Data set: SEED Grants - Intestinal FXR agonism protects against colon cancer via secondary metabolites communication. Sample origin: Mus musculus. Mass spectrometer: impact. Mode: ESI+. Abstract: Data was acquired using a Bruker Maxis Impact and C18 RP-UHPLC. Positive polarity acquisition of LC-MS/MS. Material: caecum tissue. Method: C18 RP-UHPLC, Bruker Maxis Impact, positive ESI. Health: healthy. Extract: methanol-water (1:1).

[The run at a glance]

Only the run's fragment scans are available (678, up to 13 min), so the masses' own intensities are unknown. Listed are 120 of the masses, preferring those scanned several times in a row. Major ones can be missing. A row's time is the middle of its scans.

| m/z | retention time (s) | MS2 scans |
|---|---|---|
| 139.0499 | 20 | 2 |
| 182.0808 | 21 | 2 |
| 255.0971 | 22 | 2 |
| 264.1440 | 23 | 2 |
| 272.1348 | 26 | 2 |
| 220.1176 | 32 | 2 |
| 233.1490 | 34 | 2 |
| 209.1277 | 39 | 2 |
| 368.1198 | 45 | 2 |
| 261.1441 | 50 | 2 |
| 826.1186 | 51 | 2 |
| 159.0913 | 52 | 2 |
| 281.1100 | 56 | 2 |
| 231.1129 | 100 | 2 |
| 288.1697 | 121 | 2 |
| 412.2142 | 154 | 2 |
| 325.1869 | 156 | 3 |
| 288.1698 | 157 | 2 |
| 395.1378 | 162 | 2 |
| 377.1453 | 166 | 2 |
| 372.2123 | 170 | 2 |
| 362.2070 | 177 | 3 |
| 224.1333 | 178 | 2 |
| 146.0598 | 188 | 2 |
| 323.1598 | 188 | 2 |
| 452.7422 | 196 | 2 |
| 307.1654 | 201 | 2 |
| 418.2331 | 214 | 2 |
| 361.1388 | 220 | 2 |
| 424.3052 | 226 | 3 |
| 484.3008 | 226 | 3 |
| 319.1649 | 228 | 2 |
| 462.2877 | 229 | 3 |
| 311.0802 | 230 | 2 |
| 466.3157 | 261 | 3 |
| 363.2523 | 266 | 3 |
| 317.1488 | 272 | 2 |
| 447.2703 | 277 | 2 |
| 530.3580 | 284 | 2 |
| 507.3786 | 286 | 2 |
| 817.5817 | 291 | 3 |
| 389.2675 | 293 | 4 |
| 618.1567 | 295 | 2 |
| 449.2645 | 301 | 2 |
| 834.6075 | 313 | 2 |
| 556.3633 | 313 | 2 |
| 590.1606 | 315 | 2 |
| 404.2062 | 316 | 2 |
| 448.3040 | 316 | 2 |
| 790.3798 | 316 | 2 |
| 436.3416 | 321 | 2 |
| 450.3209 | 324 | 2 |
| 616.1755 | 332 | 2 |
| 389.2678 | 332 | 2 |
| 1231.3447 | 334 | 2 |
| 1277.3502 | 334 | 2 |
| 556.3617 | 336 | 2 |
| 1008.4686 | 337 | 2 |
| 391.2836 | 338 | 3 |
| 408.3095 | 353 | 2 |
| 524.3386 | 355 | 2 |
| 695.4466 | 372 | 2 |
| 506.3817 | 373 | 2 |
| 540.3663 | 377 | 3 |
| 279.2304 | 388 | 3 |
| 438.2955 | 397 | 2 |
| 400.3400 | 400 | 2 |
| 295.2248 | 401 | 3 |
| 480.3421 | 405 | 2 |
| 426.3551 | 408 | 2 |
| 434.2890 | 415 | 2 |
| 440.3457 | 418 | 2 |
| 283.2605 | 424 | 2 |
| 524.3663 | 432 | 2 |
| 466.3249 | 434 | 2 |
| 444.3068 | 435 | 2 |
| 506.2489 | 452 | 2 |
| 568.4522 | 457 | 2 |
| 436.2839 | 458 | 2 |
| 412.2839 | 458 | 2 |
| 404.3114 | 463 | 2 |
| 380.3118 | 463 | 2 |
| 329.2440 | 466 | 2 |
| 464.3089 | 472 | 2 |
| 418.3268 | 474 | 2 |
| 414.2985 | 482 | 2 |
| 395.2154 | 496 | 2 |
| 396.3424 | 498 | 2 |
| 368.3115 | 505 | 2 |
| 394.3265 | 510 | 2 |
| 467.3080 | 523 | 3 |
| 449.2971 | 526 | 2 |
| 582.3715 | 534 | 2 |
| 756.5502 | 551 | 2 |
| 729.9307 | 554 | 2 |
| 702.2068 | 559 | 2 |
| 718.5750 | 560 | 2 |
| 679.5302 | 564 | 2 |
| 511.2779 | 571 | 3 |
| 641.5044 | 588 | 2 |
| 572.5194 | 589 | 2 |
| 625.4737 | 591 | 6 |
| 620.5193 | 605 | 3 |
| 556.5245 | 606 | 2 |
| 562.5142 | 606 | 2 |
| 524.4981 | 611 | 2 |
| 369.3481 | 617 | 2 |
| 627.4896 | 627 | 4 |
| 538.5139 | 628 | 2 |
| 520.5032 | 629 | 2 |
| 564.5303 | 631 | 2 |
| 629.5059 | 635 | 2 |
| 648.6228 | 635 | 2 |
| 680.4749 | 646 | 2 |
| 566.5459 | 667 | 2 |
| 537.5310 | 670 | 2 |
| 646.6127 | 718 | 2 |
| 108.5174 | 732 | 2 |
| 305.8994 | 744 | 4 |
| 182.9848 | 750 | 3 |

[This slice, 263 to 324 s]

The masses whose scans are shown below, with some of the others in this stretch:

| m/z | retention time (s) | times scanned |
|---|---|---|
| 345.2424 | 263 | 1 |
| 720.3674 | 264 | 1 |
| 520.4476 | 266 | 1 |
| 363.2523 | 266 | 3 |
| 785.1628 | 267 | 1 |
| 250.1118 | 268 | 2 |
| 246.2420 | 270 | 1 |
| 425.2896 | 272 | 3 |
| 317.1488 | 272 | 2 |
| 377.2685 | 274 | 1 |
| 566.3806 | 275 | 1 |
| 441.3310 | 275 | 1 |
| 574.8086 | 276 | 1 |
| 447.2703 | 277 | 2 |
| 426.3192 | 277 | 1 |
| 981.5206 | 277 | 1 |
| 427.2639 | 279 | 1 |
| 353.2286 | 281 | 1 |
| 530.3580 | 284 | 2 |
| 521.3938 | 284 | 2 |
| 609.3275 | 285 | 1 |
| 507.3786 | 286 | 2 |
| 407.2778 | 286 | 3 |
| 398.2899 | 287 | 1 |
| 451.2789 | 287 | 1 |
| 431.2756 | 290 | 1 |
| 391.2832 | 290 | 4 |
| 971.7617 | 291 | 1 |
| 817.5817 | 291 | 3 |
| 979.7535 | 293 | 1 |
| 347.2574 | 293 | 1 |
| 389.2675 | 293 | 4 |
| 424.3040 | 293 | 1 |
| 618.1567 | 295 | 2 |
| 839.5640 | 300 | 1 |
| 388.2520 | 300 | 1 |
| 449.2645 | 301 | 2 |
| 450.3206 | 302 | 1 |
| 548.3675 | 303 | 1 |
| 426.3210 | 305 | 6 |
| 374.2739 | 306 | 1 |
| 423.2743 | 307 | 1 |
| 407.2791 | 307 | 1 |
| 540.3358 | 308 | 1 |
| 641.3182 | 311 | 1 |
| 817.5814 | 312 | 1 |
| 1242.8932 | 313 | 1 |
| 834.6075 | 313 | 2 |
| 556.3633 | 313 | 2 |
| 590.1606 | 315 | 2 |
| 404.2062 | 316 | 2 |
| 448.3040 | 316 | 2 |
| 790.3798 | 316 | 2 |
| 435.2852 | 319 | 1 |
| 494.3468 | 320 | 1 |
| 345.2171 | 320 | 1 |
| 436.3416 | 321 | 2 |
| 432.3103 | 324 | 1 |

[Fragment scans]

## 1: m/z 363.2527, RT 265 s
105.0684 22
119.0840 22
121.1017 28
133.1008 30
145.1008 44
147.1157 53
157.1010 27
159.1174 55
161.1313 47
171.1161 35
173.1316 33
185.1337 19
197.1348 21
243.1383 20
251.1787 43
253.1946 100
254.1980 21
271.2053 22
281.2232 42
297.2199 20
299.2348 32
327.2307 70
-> Precursor loses 2 H2O to 327.2307, CH2O2 + H2O to 299.2348. C22H35O4+; most likely C22H34O4 as [M+H]+. No structure assigned. (p = 0.80). Class: Steroids and steroid derivatives.
Chance of each structure:
  0.12 Dinorhyocholic acid, CC(C(=O)O)C1CCC2C3C(O)C(O)C4CC(O)CCC4(C)C3CCC12C as [M+H-H2O]+
  0.09 CC1C(=O)OC2CC3C4CCC5CC(O)C(O)CC5(C)C4CCC3(C)C21 as [M+H]+
  0.08 CC(C(=O)O)C1CCC2C3CCC4CC(O)CCC4(C)C3C(=O)CC12C as [M+H]+
  0.07 Dinoravicholic acid, CC(C(=O)O)C1C(O)CC2C3C(O)CC4CC(O)CCC4(C)C3CCC21C as [M+H-H2O]+
  0.64 not listed

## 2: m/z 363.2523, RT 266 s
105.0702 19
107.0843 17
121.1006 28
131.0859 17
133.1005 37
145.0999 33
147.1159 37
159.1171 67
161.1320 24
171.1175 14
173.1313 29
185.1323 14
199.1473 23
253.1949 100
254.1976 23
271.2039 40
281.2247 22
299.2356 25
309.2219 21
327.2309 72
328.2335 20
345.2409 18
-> C22H35O4+; most likely C22H34O4 as [M+H]+. No structure assigned. (p = 0.83). Class: Steroids and steroid derivatives.
Chance of each structure:
  0.12 Dinorhyocholic acid, CC(C(=O)O)C1CCC2C3C(O)C(O)C4CC(O)CCC4(C)C3CCC12C as [M+H-H2O]+
  0.09 CC1C(=O)OC2CC3C4CCC5CC(O)C(O)CC5(C)C4CCC3(C)C21 as [M+H]+
  0.08 CC(C(=O)O)C1CCC2C3CCC4CC(O)CCC4(C)C3C(=O)CC12C as [M+H]+
  0.07 Dinoravicholic acid, CC(C(=O)O)C1C(O)CC2C3C(O)CC4CC(O)CCC4(C)C3CCC21C as [M+H-H2O]+
  0.64 not listed

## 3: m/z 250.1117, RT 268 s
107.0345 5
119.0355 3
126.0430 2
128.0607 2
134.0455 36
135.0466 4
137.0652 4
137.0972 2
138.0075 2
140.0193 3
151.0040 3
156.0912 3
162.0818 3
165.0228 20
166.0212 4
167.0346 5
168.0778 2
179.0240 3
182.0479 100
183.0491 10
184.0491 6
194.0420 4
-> C11H16N5S+; most likely C11H15N5S as [M+H]+. No structure assigned. (p = 0.94). Class: Imidazopyrimidines.
Chance of each structure for C11H15N5S [M+H]+:
  0.34 N-(3-methylbut-2-enyl)-2-methylsulfanyl-7H-purin-6-amine, CSc1nc(NCC=C(C)C)c2[nH]cnc2n1
  0.66 not listed

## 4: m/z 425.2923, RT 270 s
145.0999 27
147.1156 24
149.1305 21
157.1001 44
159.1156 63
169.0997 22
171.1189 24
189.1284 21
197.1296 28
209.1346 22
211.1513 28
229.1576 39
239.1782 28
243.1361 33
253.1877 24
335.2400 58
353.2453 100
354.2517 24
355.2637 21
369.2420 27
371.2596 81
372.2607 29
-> Precursor loses 3 H2O to 371.2596. Tentative composition C24H41O6+. (p = 0.66)

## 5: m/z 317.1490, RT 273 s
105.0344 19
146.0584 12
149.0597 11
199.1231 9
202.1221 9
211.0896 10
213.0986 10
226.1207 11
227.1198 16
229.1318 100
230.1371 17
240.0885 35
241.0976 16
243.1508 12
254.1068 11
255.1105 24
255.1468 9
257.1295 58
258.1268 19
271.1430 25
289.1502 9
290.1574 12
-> Precursor loses CH2O2 to 271.1430, C2H4O2 to 257.1295, C2H2O3 to 243.1508. Fragments: 257.1295 C15H17N2O2+, 229.1318 C14H17N2O+. Tentative composition C17H21N2O4+. (p = 0.57)

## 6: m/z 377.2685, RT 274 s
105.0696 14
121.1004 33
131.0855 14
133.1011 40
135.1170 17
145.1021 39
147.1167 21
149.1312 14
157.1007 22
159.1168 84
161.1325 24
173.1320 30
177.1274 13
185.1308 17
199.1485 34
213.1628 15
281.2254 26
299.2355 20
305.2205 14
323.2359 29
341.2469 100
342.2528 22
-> Assigned product ions: 341.2469 C23H33O2+, 159.1168 C12H15+, 145.1021 C11H13+, 133.1011 C10H13+. Ion formula C23H37O4+; adduct and structure open. (p = 0.99) Class: Steroids and steroid derivatives.

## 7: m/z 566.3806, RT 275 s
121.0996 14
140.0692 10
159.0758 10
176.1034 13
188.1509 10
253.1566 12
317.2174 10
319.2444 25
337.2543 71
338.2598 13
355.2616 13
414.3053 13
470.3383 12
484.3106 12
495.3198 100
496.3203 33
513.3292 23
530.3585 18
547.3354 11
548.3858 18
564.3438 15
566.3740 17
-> Precursor loses 2 H2O to 530.3585. [M+H]+ of C30H51N3O7; probably Citrulline-CA, CC(CCC(=O)NC(CCCNC(N)=O)C(=O)O)C1CCC2C3C(O)CC4CC(O)CCC4(C)C3CC(O)C12C or a near isomer. (p = 0.81).
Chance of each structure for C30H51N3O7 [M+H]+:
  0.26 Citrulline-CA, CC(CCC(=O)NC(CCCNC(N)=O)C(=O)O)C1CCC2C3C(O)CC4CC(O)CCC4(C)C3CC(O)C12C
  0.74 not listed

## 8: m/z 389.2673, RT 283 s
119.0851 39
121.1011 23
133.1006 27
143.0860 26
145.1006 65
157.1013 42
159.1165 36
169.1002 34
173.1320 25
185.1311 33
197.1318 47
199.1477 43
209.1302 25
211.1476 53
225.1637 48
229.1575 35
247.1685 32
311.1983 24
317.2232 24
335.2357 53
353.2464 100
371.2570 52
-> Precursor loses H2O to 371.2570, 2 H2O to 353.2464, 3 H2O to 335.2357. Fragments: 353.2464 C24H33O2+, 335.2357 C24H31O+, 211.1476 C16H19+, 145.1006 C11H13+. C24H37O4+; most likely C24H40O6 as [M+H-2H2O]+. No structure assigned. (p = 0.81). Class: Steroids and steroid derivatives.
Chance of each structure:
  0.11 3beta,7alpha,12alpha-Trihydroxychol-5-en-24-oic Acid, CC(CCC(=O)O)C1CCC2C3C(O)C=C4CC(O)CCC4(C)C3CC(O)C12C as [M+H-H2O]+
  0.05 CC(CCC(=O)O)C1CCC2C3C(O)C(O)C4CC(O)CCC4(C)C3CC(O)C12C as [M+H-2H2O]+
  0.04 CC(CCC(=O)O)C1CCC2C3C(=O)C(O)C4CC(O)CCC4(C)C3CCC12C as [M+H-H2O]+
  0.80 not listed

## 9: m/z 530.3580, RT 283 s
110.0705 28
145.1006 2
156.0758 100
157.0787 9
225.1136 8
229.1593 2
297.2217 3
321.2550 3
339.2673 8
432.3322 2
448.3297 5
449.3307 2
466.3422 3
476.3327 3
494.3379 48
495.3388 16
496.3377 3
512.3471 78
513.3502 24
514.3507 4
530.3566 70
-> Assigned product ions: 512.3471 C30H46N3O4+, 494.3379 C30H44N3O3+, 448.3297 C29H42N3O+, 339.2673 C24H35O+, 156.0758 C6H10N3O2+, 110.0705 C5H8N3+. [M+H]+ of His-DCA (C30H47N3O5); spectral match. CC(CCC(=O)NC(Cc1c[nH]cn1)C(=O)O)C1CCC2C3CCC4CC(O)CCC4(C)C3CC(O)C12C Alternative with the same formula: His-CDCA (CC(CCC(=O)NC(Cc1c[nH]cn1)C(=O)O)C1CCC2C3C(O)CC4CC(O)CCC4(C)C3CCC12C).

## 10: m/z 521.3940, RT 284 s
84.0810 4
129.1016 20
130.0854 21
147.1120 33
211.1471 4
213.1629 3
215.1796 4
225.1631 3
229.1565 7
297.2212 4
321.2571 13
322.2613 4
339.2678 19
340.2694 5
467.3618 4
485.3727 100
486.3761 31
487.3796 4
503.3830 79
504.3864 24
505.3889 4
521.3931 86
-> C30H52N2O5, seen as [M+H]+. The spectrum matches Lys-DCA, C(CN)CCC(NC(=O)CCC(C)C1CCC2C3CCC4CC(O)CCC4(C)C3CC(O)C12C)C(=O)O (MSI level 2). Could also be Lys-CDCA (CC(CCC(=O)NC(CCCCN)C(=O)O)C1CCC2C3C(O)CC4CC(O)CCC4(C)C3CCC12C).

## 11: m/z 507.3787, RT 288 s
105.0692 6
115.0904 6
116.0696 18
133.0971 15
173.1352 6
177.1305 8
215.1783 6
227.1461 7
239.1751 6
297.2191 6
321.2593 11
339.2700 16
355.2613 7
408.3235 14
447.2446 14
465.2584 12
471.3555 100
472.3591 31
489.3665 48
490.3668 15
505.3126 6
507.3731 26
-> C29H51N2O5+; most likely C29H50N2O5 as [M+H]+. No structure assigned. (p = 0.93). Class: Steroids and steroid derivatives.
Chance of each structure for C29H50N2O5 [M+H]+:
  0.05 CC(CCC(=O)NCCCC(N)C(=O)O)C1CCC2C3CC(O)C4CC(O)CCC4(C)C3CCC12C (in silico)
  0.03 Ornithine-DCA, CC(CCC(=O)NC(CCCN)C(=O)O)C1CCC2C3CCC4CC(O)CCC4(C)C3CC(O)C12C (in silico)
  0.03 CC(CCC(=O)NCCCC(N)C(=O)O)C1CCC2C3CCC4CC(O)CCC4(C)C3CC(O)C12C (in silico)
  0.89 not listed

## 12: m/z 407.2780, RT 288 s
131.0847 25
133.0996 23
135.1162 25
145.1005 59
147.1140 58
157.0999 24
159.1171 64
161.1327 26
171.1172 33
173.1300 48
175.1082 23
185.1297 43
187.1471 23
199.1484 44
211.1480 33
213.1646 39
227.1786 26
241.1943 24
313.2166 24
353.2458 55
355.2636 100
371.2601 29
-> Peaks explained: 353.2458 C24H33O2+, 159.1171 C12H15+, 145.1005 C11H13+. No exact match. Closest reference: Muricholic acid, CC(CCC(=O)O)C1CCC2C3C(O)C(O)C4CC(O)CCC4(C)C3CCC12C ([M+H-H2O]+ 391.2843), shifted by +15.9949 (+O). That gives C24H39O5+. Probably an extra oxygen (hydroxylated or oxidized form); the site is not known. Treat the relationship as a lead only.

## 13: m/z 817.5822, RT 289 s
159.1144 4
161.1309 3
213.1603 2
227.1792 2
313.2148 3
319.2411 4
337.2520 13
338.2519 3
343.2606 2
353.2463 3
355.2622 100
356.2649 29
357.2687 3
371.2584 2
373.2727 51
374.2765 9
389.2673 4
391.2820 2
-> Ion formula C48H81O10+; adduct and structure open. (p = 1.00)

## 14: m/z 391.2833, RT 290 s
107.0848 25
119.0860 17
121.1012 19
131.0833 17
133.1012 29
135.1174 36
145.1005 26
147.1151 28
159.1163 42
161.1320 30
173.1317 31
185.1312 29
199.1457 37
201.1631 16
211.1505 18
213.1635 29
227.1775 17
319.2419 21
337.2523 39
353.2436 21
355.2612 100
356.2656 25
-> Assigned product ions: 355.2612 C24H35O2+, 337.2523 C24H33O+, 199.1457 C15H19+, 173.1317 C13H17+, 159.1163 C12H15+, 135.1174 C10H15+. Ion formula C24H39O4+; adduct and structure open. (p = 1.00) Class: Steroids and steroid derivatives. May be an in-source fragment.

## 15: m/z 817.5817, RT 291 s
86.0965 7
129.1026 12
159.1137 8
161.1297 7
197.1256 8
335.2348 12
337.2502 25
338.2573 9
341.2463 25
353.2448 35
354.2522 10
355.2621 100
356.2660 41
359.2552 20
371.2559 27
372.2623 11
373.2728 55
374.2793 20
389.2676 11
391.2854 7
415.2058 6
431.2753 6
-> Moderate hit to cholic acid, CC(CCC(=O)O)C1CCC2C3C(O)CC4CC(O)CCC4(C)C3CC(O)C12C; C24H40O5 as [2M+H]+. The formula is firmer than the structure. Could also be Muricholic acid (CC(CCC(=O)O)C1CCC2C3C(O)C(O)C4CC(O)CCC4(C)C3CCC12C).

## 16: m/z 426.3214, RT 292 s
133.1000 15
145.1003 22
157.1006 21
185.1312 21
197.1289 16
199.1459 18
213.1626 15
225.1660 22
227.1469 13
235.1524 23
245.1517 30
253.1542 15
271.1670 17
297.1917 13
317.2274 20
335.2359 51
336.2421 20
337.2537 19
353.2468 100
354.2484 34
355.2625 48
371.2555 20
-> Peaks explained: 355.2625 C24H35O2+, 235.1524 C11H23O5+, 157.1006 C12H13+, 145.1003 C11H13+. Ion formula C24H44NO5+; adduct and structure open. Much of the strong signal is not assigned to this ion.

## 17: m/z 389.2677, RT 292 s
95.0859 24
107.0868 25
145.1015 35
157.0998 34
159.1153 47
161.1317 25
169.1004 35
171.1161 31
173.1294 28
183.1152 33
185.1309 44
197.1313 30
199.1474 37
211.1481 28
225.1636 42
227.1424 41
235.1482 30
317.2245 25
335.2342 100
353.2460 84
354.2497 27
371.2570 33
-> Ion formula C24H37O4+; adduct and structure open. (p = 1.00) Class: Steroids and steroid derivatives.

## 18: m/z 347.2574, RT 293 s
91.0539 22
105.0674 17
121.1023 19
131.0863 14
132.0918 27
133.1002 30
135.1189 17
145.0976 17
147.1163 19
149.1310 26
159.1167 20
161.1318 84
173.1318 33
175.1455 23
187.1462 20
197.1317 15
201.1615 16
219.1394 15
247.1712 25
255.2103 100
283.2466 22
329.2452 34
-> Assigned ions: 329.2452 C22H33O2+, 255.2103 C19H27+, 173.1318 C13H17+, 161.1318 C12H17+. Ion formula C22H35O3+; adduct and structure open. (p = 1.00) Class: Steroids and steroid derivatives.

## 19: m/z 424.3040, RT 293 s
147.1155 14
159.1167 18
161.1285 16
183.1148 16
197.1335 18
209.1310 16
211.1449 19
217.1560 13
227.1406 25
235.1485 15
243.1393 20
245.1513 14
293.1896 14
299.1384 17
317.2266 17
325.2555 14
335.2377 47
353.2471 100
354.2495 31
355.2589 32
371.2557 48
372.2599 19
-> Tentatively 3-alpha-7-beta-12-keto, CC(CCC(=O)O)C1CCC2C3C(O)CC4CC(O)CCC4(C)C3CC(=O)C12C or a related isomer (C24H38O5, [M+NH4]+). (p = 0.58). Class: Steroids and steroid derivatives.
Chance of each structure for C24H38O5 [M+NH4]+:
  0.28 3-alpha-7-beta-12-keto, CC(CCC(=O)O)C1CCC2C3C(O)CC4CC(O)CCC4(C)C3CC(=O)C12C
  0.13 7-Ketodeoxycholic acid, CC(CCC(=O)O)C1CCC2C3C(=O)CC4CC(O)CCC4(C)C3CC(O)C12C
  0.05 3beta,7alpha,12alpha-Trihydroxychol-5-en-24-oic Acid, CC(CCC(=O)O)C1CCC2C3C(O)C=C4CC(O)CCC4(C)C3CC(O)C12C
  0.04 3-Dehydrocholic acid, CC(CCC(=O)O)C1CCC2C3C(O)CC4CC(=O)CCC4(C)C3CC(O)C12C
  0.50 not listed

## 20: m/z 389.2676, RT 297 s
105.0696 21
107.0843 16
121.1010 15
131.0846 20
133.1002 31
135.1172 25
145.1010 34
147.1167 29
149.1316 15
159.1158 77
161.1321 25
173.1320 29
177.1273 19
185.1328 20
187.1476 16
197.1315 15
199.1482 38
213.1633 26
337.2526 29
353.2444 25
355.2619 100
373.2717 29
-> Elutes with scan 19, and together they fit one molecule, C24H38O5, as [M+NH4]+ there and [M+H-H2O]+ here. So this ion is probably C24H37O4+.

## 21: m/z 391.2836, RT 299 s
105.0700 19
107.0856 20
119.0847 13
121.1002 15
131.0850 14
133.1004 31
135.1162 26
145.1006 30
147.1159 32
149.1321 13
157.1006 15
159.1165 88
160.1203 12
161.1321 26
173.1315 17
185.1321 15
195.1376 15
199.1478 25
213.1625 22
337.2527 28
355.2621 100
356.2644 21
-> Elutes with scan 15, and the two masses fit one molecule, C24H40O5, as [2M+H]+ there and [M+H-H2O]+ here. That would make the ion C24H39O4+.
Chance of each structure:
  0.16 CC(CCC(=O)O)C1CCC2C3CC(=O)C4CC(O)CCC4(C)C3CCC12C as [M+H]+
  0.06 3beta,7beta-Dihydroxychol-5-en-24-oic Acid, CC(CCC(=O)O)C1CCC2C3C(O)C=C4CC(O)CCC4(C)C3CCC12C as [M+H]+
  0.04 Muricholic acid, CC(CCC(=O)O)C1CCC2C3C(O)C(O)C4CC(O)CCC4(C)C3CCC12C as [M+H-H2O]+
  0.04 12alpha-hydroxy-3-oxo-5beta-cholan-24-oate, CC(CCC(=O)O)C1CCC2C3CCC4CC(=O)CCC4(C)C3CC(O)C12C as [M+H]+
  0.70 not listed

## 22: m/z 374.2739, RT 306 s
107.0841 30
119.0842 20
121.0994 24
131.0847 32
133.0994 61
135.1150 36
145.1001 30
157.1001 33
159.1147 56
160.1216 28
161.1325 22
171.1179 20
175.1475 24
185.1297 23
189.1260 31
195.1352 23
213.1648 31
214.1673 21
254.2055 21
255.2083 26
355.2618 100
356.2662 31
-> Tentative composition C24H37O3+. What was isolated is the M+1 isotope of that ion. (p = 0.60)

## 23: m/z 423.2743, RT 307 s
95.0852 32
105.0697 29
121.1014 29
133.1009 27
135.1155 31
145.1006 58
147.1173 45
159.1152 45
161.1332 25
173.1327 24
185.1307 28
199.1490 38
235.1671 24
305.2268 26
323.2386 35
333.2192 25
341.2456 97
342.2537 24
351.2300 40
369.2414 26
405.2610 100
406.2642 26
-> Fragments: 405.2610 C24H37O5+, 341.2456 C23H33O2+. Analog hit: 12-Ketolithocholic acid | CC(CCC(=O)O)C1CCC2C3CCC4CC(O)CCC4(C)C3CC(=O)C12C | [M+H]+ | delta +31.9898 | +O2. So [M+H]+ of C24H38O6. Treat the relationship as a lead only.

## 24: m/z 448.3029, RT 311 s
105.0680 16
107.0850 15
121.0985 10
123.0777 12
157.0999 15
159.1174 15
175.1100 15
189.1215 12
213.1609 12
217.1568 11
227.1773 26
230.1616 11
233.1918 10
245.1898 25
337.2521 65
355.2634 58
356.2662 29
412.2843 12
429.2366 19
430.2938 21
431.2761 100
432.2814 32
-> Ion formula C24H43NNaO5+; adduct and structure open. Another ion of the same compound would help confirm this. (p = 0.98)

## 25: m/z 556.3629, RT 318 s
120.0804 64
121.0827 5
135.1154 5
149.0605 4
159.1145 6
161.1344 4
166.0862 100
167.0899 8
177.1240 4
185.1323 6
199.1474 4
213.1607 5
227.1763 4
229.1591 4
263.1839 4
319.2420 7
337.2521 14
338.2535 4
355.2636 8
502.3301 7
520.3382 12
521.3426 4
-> Assigned product ions: 337.2521 C24H33O+, 166.0862 C9H12NO2+, 120.0804 C8H10N+. [M+H]+ of C33H49NO6: Phe-CA, CC(CCC(=O)NC(Cc1ccccc1)C(=O)O)C1CCC2C3C(O)CC4CC(O)CCC4(C)C3CC(O)C12C, or an isomer much like it. (p = 0.92) Class: Steroids and steroid derivatives.

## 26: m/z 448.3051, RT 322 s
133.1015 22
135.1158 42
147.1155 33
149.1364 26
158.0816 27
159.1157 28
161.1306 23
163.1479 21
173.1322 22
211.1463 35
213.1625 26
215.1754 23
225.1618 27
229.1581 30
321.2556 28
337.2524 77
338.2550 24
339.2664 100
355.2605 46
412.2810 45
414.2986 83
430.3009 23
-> Assigned product ions: 355.2605 C24H35O2+, 339.2664 C24H35O+, 337.2524 C24H33O+, 135.1158 C10H15+. Level 3: related to the [M+H-H2O]+ ion of glycodeoxycholic acid, CC(CCC(=O)NCC(=O)O)C1CCC2C3CCC4CC(O)CCC4(C)C3CC(O)C12C, with +O (+15.9949 Da). That gives C26H42NO5+. Treat the relationship as a lead only.

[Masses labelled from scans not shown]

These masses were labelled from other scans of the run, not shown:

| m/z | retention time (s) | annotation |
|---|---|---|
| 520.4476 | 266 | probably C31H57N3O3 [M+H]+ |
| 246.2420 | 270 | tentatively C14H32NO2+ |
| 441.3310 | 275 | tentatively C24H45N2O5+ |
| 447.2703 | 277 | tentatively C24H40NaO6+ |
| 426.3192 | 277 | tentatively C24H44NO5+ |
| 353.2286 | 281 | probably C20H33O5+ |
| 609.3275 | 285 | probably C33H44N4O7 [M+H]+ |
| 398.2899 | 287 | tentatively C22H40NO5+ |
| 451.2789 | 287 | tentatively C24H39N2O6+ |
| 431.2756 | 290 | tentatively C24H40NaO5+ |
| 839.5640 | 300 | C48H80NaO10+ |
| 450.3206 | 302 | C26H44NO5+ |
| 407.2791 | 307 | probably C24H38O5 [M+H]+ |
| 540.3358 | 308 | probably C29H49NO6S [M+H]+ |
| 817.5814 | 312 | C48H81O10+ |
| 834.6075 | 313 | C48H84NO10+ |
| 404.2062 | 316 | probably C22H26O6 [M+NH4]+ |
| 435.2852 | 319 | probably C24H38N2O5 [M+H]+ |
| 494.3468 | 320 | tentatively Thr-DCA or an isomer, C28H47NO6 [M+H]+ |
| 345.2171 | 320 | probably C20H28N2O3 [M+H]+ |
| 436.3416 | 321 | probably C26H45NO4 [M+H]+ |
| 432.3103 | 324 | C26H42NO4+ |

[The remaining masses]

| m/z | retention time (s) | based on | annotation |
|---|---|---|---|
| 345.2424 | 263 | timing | probably [M+H-H2O]+ of the molecule that gives 363.2523 (C22H34O4) |
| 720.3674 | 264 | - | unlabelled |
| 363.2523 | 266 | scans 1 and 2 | probably C22H34O4 [M+H]+ |
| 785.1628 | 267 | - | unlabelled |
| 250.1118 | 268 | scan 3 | probably C11H15N5S [M+H]+ |
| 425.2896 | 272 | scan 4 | tentatively C24H41O6+ |
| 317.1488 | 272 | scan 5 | tentatively C17H21N2O4+ |
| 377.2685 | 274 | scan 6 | C23H37O4+ |
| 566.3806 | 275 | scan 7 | likely Citrulline-CA or an isomer, C30H51N3O7 [M+H]+ |
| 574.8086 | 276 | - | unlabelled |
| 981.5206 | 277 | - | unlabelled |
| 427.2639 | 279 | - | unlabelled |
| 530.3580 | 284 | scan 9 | putatively His-DCA or an isomer, C30H47N3O5 [M+H]+ |
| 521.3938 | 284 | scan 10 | putatively Lys-DCA or an isomer, C30H52N2O5 [M+H]+ |
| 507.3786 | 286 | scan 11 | probably C29H50N2O5 [M+H]+ |
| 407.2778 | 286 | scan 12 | C24H39O5+ |
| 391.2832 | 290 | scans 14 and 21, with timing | probably [M+H-H2O]+ of the molecule that gives 817.5817 (tentatively cholic acid or an isomer) |
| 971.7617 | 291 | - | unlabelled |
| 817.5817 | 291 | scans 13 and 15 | tentatively cholic acid or an isomer, C24H40O5 [2M+H]+ |
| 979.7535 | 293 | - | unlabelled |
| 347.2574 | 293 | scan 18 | C22H35O3+ |
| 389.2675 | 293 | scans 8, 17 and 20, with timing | probably [M+H-H2O]+ of the molecule that gives 424.3040 (tentatively 3-alpha-7-beta-12-keto or an isomer) |
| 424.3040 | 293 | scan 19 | tentatively 3-alpha-7-beta-12-keto or an isomer, C24H38O5 [M+NH4]+ |
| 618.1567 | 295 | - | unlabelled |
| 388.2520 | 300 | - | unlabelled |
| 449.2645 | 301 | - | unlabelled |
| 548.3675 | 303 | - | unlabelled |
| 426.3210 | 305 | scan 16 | probably C24H44NO5+ (the spectrum may be mixed) |
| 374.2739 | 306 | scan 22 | perhaps an isotope peak of C24H37O3+ |
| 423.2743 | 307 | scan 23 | probably C24H38O6 [M+H]+ |
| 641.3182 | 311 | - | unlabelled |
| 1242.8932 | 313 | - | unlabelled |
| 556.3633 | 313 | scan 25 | Phe-CA or an isomer, C33H49NO6 [M+H]+ |
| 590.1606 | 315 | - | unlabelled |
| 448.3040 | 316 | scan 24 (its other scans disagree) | probably C24H43NNaO5+ |
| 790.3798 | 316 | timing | probably [2M+NH4]+ of the molecule that gives 404.2062 (C22H26O6) |

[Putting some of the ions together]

- At 266 s, 2 masses probably come from one molecule, C22H34O4: 363.2523 [M+H]+ and 345.2424 [M+H-H2O]+.
- At 291 s, 2 masses probably come from one molecule, tentatively cholic acid or an isomer (C24H40O5): 817.5817 [2M+H]+ and 391.2832 [M+H-H2O]+.
- At 293 s, 2 masses probably come from one molecule, tentatively 3-alpha-7-beta-12-keto or an isomer (C24H38O5): 424.3040 [M+NH4]+ and 389.2675 [M+H-H2O]+.
- At 316 s, 2 masses probably come from one molecule, C22H26O6: 404.2062 [M+NH4]+ and 790.3798 [2M+NH4]+.